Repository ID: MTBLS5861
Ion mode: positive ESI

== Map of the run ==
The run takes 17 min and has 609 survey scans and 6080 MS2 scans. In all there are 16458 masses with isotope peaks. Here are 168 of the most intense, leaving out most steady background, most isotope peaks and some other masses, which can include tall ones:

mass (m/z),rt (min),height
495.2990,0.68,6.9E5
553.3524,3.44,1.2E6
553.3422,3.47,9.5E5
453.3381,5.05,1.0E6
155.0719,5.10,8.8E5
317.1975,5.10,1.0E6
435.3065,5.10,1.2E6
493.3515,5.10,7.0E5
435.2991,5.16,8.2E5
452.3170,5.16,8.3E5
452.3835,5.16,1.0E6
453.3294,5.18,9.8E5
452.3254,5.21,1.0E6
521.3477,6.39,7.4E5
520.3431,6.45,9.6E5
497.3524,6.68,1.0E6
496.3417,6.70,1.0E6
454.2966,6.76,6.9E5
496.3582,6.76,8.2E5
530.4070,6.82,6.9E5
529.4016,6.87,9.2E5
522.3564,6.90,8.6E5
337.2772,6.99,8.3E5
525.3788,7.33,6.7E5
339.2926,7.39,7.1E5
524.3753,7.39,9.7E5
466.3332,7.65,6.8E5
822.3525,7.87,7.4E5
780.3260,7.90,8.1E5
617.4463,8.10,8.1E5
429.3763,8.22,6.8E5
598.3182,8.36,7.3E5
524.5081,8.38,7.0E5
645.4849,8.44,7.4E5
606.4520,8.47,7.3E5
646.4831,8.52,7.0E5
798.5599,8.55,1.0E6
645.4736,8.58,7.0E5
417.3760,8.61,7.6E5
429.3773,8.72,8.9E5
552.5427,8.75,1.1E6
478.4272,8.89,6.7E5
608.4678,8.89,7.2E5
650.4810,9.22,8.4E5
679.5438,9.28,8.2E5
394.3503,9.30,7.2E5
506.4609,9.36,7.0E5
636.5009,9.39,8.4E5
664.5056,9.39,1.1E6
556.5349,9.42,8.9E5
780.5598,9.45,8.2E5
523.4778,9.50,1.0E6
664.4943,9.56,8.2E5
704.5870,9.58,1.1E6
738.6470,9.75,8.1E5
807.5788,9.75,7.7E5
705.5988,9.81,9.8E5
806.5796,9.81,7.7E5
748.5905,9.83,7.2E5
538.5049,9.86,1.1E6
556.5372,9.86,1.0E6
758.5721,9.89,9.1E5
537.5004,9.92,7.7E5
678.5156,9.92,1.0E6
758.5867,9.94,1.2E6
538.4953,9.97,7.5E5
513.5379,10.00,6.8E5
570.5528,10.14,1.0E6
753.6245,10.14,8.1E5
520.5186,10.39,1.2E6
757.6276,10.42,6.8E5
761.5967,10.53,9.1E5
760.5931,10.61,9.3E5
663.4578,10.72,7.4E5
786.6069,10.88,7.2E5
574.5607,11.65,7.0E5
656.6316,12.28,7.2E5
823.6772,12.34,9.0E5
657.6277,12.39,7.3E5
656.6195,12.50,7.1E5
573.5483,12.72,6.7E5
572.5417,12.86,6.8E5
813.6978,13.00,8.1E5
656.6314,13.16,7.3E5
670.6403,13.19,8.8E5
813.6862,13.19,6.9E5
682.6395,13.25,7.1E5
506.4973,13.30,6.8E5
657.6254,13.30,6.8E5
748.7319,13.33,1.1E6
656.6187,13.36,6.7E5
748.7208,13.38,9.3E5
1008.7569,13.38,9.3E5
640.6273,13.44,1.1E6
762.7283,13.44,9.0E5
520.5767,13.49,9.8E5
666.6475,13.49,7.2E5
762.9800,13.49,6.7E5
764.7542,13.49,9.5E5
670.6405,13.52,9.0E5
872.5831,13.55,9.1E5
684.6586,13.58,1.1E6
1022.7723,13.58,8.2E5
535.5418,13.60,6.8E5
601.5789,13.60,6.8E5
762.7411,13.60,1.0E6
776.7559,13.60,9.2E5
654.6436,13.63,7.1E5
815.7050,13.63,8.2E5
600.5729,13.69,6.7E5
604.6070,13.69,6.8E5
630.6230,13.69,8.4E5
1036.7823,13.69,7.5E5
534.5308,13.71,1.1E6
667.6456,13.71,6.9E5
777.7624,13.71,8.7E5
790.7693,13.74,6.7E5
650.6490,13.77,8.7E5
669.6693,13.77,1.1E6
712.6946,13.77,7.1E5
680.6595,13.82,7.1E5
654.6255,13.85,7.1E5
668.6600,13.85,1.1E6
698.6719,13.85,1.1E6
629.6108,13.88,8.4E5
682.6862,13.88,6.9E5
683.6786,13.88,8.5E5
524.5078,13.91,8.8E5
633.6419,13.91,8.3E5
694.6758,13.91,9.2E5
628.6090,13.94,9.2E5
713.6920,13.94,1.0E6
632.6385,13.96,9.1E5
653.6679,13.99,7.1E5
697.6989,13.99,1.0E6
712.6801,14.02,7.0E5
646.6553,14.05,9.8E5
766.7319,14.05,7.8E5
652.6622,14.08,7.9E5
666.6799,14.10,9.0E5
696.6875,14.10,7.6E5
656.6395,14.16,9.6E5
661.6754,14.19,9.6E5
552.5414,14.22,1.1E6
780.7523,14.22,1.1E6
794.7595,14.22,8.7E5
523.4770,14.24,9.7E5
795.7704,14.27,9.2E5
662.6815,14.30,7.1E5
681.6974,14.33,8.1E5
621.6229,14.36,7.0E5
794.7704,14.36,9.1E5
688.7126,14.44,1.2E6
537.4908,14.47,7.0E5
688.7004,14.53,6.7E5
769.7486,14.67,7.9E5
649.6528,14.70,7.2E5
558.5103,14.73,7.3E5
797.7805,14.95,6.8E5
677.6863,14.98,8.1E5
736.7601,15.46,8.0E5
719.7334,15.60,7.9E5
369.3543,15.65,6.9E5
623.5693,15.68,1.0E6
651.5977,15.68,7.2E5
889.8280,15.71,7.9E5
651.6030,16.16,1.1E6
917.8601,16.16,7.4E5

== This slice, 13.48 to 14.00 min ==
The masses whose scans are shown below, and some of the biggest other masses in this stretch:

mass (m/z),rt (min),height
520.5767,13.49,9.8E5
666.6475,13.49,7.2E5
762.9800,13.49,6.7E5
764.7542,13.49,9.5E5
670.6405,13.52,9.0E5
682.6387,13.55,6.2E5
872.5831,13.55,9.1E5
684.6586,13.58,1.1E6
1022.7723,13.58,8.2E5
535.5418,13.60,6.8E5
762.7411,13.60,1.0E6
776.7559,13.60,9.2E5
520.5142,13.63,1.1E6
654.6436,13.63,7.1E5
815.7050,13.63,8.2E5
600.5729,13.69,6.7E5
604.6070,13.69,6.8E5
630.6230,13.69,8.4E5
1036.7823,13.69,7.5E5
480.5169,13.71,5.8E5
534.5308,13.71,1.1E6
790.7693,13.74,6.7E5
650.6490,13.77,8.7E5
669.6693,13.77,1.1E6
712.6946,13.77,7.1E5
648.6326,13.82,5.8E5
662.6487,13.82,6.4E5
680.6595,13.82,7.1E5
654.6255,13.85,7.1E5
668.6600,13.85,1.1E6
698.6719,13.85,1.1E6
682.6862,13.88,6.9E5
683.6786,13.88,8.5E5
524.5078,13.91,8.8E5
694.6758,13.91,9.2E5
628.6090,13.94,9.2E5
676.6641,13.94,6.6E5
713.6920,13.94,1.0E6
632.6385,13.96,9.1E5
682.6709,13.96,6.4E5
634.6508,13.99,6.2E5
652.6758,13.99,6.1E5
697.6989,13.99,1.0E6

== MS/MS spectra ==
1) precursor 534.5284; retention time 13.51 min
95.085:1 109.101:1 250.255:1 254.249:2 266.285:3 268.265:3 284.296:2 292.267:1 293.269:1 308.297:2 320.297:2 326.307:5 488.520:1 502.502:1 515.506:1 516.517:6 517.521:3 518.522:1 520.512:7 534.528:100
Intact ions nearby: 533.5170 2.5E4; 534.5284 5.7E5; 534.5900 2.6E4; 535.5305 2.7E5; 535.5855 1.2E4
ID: Composition C35H68NO2+; not identified further. (p = 0.95).
Annotated peaks: 95.085: C7H11+; 109.101: C8H13+; 250.255: C17H32N+; 254.249: C16H32NO+; 266.285: C18H36N+; 268.265: C17H34NO+; 284.296: C18H38NO+; 292.267: C19H34NO+; 308.297: C20H38NO+; 320.297: C21H38NO+; 326.307: C20H40NO2+; 488.520: C34H66N+ (loss of CH2O2); 502.502: C34H64NO+ (loss of CH4O); 516.517: C35H66NO+ (loss of H2O); 520.512: C34H66NO2+ (loss of CH2); 534.528: C35H68NO2+ (precursor)

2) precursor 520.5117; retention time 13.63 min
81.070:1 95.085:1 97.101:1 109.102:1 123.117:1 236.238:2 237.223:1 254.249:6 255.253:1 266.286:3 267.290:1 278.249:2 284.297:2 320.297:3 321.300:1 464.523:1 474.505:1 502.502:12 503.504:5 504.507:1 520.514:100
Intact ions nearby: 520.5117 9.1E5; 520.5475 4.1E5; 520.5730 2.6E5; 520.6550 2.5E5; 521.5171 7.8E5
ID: Losses from the precursor: H2O to 502.502. By mass alone: 109.102 C8H13+, 95.085 C7H11+, 81.070 C6H9+. The spectrum may be mixed.

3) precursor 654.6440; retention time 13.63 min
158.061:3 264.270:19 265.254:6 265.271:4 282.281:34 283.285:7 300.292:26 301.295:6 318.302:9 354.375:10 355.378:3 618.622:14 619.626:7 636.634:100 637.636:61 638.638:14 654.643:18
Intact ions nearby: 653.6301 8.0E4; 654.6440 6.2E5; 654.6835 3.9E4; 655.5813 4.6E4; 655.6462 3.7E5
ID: Probably Cer 41:0;O3, C41H83NO4, as [M+H]+. (p = 0.74).
Annotated peaks: 264.270: C18H34N+; 265.254: C18H33O+; 282.281: C18H36NO+; 300.292: C18H38NO2+; 318.302: C18H40NO3+; 354.375: C23H48NO+; 618.622: C41H80NO2+ (loss of 2 H2O); 636.634: C41H82NO3+ (loss of H2O); 654.643: C41H84NO4+ (precursor)

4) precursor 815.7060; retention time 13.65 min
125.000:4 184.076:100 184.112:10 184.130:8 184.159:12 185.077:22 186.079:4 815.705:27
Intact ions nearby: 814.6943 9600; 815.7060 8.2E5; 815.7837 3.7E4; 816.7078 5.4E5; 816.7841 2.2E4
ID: Probably SM 42:1;O2, C47H95N2O6P, as [M+H]+. (p = 0.89).
Annotated peaks: 125.000: C2H6O4P+; 184.076: C12H10NO+; 184.112: C13H14N+; 815.705: C47H96N2O6P+ (precursor)

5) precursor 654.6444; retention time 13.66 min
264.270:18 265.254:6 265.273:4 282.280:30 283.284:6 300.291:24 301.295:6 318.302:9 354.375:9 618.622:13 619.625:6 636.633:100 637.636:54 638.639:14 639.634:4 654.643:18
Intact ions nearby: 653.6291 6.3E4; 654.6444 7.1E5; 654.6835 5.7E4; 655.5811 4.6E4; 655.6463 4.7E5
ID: C41H84NO4+; most likely C41H83NO4 as [M+H]+. No structure assigned. (p = 0.98). Class: Sphingolipids.
Annotated peaks: 264.270: C18H34N+; 265.254: C18H33O+; 282.280: C18H36NO+; 300.291: C18H38NO2+; 318.302: C18H40NO3+; 354.375: C23H48NO+; 618.622: C41H80NO2+ (loss of 2 H2O); 636.633: C41H82NO3+ (loss of H2O); 654.643: C41H84NO4+ (precursor)

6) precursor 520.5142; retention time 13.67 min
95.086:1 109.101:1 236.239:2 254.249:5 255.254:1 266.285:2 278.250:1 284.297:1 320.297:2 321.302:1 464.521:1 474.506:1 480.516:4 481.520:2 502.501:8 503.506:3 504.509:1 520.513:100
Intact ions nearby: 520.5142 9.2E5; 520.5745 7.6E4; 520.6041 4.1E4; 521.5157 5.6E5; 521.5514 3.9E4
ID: Composition C34H66NO2+; not identified further. (p = 0.97).
Annotated peaks: 95.086: C7H11+; 109.101: C8H13+; 236.239: C16H30N+; 254.249: C16H32NO+; 266.285: C18H36N+; 278.250: C18H32NO+; 284.297: C18H38NO+; 320.297: C21H38NO+; 464.521: C32H66N+ (loss of C2O2); 474.506: C33H64N+ (loss of CH2O2); 502.501: C34H64NO+ (loss of H2O); 520.513: C34H66NO2+ (precursor)

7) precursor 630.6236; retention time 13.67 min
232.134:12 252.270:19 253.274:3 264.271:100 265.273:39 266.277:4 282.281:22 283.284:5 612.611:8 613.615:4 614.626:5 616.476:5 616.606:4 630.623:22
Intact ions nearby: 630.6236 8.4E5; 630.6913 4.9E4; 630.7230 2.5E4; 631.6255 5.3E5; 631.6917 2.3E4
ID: Composition C42H80NO2+; not identified further. (p = 1.00).
Annotated peaks: 252.270: C17H34N+; 264.271: C18H34N+; 282.281: C18H36NO+; 612.611: C42H78NO+ (loss of H2O); 616.606: C41H78NO2+ (loss of CH2); 630.623: C42H80NO2+ (precursor)

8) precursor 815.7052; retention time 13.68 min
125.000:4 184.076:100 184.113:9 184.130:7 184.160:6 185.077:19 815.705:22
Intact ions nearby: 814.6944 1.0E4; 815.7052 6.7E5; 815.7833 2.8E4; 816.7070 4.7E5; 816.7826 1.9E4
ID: Lipid SM 42:1;O2 (C47H95N2O6P, [M+H]+); chains and positions are not fixed. (p = 0.90).
Annotated peaks: 184.076: C12H10NO+; 184.113: C13H14N+; 815.705: C47H96N2O6P+ (precursor)

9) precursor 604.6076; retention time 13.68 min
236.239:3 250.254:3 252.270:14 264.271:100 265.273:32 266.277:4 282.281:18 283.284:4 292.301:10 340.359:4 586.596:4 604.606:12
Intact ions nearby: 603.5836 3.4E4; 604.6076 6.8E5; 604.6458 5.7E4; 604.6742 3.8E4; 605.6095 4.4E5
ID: Fragments are those of a ceramide. Mass fits Cer 18:1;O2/22:0, C40H79NO3, as [M+H-H2O]+.
Annotated peaks: 252.270: C17H34N+; 264.271: C18H34N+; 282.281: C18H36NO+; 292.301: C20H38N+; 586.596: C40H76NO+ (loss of H2O); 604.606: C40H78NO2+ (precursor)

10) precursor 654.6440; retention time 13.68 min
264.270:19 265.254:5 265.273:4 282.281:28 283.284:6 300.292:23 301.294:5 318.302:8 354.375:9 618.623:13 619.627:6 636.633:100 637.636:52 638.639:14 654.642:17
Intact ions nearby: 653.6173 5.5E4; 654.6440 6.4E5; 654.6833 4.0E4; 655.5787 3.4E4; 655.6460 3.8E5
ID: Probably Cer 41:0;O3, C41H83NO4, as [M+H]+. (p = 0.74).
Annotated peaks: 264.270: C18H34N+; 265.254: C18H33O+; 282.281: C18H36NO+; 300.292: C18H38NO2+; 318.302: C18H40NO3+; 354.375: C23H48NO+; 618.623: C41H80NO2+ (loss of 2 H2O); 636.633: C41H82NO3+ (loss of H2O); 654.642: C41H84NO4+ (precursor)

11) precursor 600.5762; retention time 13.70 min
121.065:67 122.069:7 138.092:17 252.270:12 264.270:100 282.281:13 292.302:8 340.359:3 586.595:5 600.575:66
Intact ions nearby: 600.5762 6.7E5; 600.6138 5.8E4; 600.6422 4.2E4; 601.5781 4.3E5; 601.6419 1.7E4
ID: The fragments point to ceramide: Cer 18:1;O2/22:2, C40H75NO3, [M+H-H2O]+.
Annotated peaks: 121.065: C8H9O+; 138.092: C8H12NO+; 252.270: C17H34N+; 264.270: C18H34N+; 282.281: C18H36NO+; 292.302: C20H38N+; 600.575: C40H74NO2+ (precursor)

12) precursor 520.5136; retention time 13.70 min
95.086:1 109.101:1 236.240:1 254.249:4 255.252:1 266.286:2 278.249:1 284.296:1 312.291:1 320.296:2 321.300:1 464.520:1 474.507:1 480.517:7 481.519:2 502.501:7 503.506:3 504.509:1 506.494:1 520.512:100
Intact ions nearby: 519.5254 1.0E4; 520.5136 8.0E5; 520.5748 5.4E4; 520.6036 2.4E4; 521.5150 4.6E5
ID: Composition C34H66NO2+; not identified further. (p = 0.97).
Annotated peaks: 95.086: C7H11+; 109.101: C8H13+; 254.249: C16H32NO+; 266.286: C18H36N+; 278.249: C18H32NO+; 284.296: C18H38NO+; 312.291: C19H38NO2+; 320.296: C21H38NO+; 464.520: C32H66N+ (loss of C2O2); 474.507: C33H64N+ (loss of CH2O2); 502.501: C34H64NO+ (loss of H2O); 506.494: C33H64NO2+ (loss of CH2); 520.512: C34H66NO2+ (precursor)

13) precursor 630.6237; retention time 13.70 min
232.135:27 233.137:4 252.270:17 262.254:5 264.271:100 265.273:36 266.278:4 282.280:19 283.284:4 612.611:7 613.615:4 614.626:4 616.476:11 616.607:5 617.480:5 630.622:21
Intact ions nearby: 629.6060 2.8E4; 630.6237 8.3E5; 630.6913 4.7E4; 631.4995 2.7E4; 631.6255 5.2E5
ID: Composition C42H80NO2+; not identified further. (p = 1.00). Class: Sphingolipids.
Annotated peaks: 252.270: C17H34N+; 262.254: C18H32N+; 264.271: C18H34N+; 282.280: C18H36NO+; 612.611: C42H78NO+ (loss of H2O); 616.607: C41H78NO2+ (loss of CH2); 630.622: C42H80NO2+ (precursor)

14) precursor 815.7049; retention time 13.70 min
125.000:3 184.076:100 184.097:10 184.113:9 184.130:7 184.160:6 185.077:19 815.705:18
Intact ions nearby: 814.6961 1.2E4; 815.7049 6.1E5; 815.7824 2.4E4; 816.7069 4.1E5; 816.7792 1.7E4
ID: C47H96N2O6P+; most likely C47H95N2O6P as [M+H]+. No structure assigned. (p = 0.99).
Annotated peaks: 184.076: C12H10NO+; 184.097: C9H14NO3+; 184.113: C13H14N+; 815.705: C47H96N2O6P+ (precursor)

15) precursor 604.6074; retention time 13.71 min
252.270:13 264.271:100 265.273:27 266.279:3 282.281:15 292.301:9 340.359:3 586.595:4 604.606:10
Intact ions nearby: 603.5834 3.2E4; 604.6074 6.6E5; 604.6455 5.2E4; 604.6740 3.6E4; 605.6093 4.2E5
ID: The fragments point to ceramide: Cer 18:1;O2/22:0, C40H79NO3, [M+H-H2O]+.
Annotated peaks: 252.270: C17H34N+; 264.271: C18H34N+; 282.281: C18H36NO+; 292.301: C20H38N+; 586.595: C40H76NO+ (loss of H2O); 604.606: C40H78NO2+ (precursor)

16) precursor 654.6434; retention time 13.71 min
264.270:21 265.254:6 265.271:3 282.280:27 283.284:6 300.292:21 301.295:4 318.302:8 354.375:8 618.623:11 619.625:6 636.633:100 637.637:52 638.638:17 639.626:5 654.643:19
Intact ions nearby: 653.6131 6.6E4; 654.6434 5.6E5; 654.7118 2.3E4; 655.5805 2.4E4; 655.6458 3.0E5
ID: Probably Cer 41:0;O3, C41H83NO4, as [M+H]+. (p = 0.74).
Annotated peaks: 264.270: C18H34N+; 265.254: C18H33O+; 282.280: C18H36NO+; 300.292: C18H38NO2+; 318.302: C18H40NO3+; 354.375: C23H48NO+; 618.623: C41H80NO2+ (loss of 2 H2O); 636.633: C41H82NO3+ (loss of H2O); 654.643: C41H84NO4+ (precursor)

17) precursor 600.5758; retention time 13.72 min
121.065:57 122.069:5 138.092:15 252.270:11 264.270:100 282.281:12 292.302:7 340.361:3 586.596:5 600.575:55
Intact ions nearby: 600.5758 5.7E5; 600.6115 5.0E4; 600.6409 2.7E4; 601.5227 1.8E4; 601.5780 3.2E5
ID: [M+H-H2O]+ of Cer 18:1;O2/22:2, C40H75NO3 (rule-based lipid annotation).
Annotated peaks: 121.065: C8H9O+; 138.092: C8H12NO+; 252.270: C17H34N+; 264.270: C18H34N+; 282.281: C18H36NO+; 292.302: C20H38N+; 600.575: C40H74NO2+ (precursor)

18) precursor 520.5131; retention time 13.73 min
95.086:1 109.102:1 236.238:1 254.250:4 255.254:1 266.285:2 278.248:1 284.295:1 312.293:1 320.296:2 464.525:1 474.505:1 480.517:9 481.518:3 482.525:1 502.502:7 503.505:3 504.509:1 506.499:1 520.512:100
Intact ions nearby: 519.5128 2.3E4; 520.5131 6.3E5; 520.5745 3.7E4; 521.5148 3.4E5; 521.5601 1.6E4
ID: Composition C34H66NO2+; not identified further. (p = 0.97). Class: Sphingolipids.
Annotated peaks: 95.086: C7H11+; 109.102: C8H13+; 236.238: C16H30N+; 254.250: C16H32NO+; 266.285: C18H36N+; 278.248: C18H32NO+; 284.295: C18H38NO+; 312.293: C19H38NO2+; 320.296: C21H38NO+; 474.505: C33H64N+ (loss of CH2O2); 502.502: C34H64NO+ (loss of H2O); 520.512: C34H66NO2+ (precursor)

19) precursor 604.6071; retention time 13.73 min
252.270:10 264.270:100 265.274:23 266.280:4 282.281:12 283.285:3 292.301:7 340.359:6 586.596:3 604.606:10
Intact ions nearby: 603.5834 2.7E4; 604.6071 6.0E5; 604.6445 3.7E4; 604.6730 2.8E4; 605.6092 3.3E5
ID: ceramide; Cer 18:1;O2/22:0; C40H79NO3; [M+H-H2O]+.
Annotated peaks: 252.270: C17H34N+; 264.270: C18H34N+; 282.281: C18H36NO+; 292.301: C20H38N+; 340.359: C22H46NO+; 604.606: C40H78NO2+ (precursor)

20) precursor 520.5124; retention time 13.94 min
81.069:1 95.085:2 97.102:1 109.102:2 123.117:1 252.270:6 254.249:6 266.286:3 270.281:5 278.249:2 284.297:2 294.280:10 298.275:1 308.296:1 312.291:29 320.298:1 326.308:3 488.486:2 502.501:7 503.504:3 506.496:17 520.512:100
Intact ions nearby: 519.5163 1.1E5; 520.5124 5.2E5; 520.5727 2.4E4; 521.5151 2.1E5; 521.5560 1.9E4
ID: Composition C34H66NO2+; not identified further. (p = 0.90).
Annotated peaks: 95.085: C7H11+; 97.102: C7H13+; 109.102: C8H13+; 252.270: C17H34N+; 254.249: C16H32NO+; 266.286: C18H36N+; 270.281: C17H36NO+; 278.249: C18H32NO+; 284.297: C18H38NO+; 294.280: C19H36NO+; 298.275: C18H36NO2+; 312.291: C19H38NO2+; 320.298: C21H38NO+; 326.308: C20H40NO2+; 488.486: C33H62NO+ (loss of CH4O); 502.501: C34H64NO+ (loss of H2O); 506.496: C33H64NO2+ (loss of CH2); 520.512: C34H66NO2+ (precursor)

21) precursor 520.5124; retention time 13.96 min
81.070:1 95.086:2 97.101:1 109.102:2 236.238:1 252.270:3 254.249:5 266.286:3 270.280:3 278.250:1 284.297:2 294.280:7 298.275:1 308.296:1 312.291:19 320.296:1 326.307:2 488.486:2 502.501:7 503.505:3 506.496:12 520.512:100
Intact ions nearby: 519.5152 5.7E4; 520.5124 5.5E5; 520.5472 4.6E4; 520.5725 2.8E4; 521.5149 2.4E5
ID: Composition C34H66NO2+; not identified further. (p = 0.90).
Annotated peaks: 81.070: C6H9+; 95.086: C7H11+; 109.102: C8H13+; 236.238: C16H30N+; 252.270: C17H34N+; 254.249: C16H32NO+; 266.286: C18H36N+; 270.280: C17H36NO+; 278.250: C18H32NO+; 284.297: C18H38NO+; 294.280: C19H36NO+; 298.275: C18H36NO2+; 308.296: C20H38NO+; 312.291: C19H38NO2+; 320.296: C21H38NO+; 326.307: C20H40NO2+; 488.486: C33H62NO+ (loss of CH4O); 502.501: C34H64NO+ (loss of H2O); 506.496: C33H64NO2+ (loss of CH2); 520.512: C34H66NO2+ (precursor)

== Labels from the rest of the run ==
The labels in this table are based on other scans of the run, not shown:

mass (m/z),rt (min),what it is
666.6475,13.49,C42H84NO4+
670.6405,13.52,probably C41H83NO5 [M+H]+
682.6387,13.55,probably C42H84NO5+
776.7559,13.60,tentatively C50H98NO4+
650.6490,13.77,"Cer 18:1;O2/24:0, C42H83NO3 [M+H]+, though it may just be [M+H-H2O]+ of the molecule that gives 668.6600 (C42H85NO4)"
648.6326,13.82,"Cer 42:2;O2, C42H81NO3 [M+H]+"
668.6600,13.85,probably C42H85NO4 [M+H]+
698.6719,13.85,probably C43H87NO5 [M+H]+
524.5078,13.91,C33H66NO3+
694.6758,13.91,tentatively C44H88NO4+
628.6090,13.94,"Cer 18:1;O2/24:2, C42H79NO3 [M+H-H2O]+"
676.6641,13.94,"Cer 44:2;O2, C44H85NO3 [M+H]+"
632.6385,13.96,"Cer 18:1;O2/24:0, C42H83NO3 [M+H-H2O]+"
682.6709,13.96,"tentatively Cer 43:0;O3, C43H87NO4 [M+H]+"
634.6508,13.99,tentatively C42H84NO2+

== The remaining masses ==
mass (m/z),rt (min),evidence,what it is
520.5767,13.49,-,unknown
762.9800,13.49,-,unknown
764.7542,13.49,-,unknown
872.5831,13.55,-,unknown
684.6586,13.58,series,"likely a PEG-type polymer or detergent, in a series with steps of C2H4O"
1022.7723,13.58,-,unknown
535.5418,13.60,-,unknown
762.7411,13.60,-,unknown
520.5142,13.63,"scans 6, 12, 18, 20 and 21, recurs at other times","C34H66NO2+ (perhaps background, or a peak's tail)"
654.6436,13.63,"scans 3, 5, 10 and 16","likely Cer 41:0;O3, C41H83NO4 [M+H]+"
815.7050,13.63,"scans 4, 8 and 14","likely SM 42:1;O2, C47H95N2O6P [M+H]+"
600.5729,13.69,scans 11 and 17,"Cer 18:1;O2/22:2, C40H75NO3 [M+H-H2O]+"
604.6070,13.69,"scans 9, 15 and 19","Cer 18:1;O2/22:0, C40H79NO3 [M+H-H2O]+"
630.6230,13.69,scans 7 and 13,C42H80NO2+
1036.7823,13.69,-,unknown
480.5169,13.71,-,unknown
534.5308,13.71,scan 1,C35H68NO2+
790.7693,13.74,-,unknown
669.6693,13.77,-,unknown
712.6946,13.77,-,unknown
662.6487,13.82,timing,probably [M+H-2H2O]+ of the molecule that gives 698.6719 (C43H87NO5)
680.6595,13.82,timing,probably [M+H-H2O]+ of the molecule that gives 698.6719 (C43H87NO5)
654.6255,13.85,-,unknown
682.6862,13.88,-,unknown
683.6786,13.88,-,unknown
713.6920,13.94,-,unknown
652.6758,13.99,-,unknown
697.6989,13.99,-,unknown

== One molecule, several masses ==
- At 13.85 min, 3 masses probably come from one molecule, C43H87NO5: 698.6719 [M+H]+, 680.6595 [M+H-H2O]+ and 662.6487 [M+H-2H2O]+.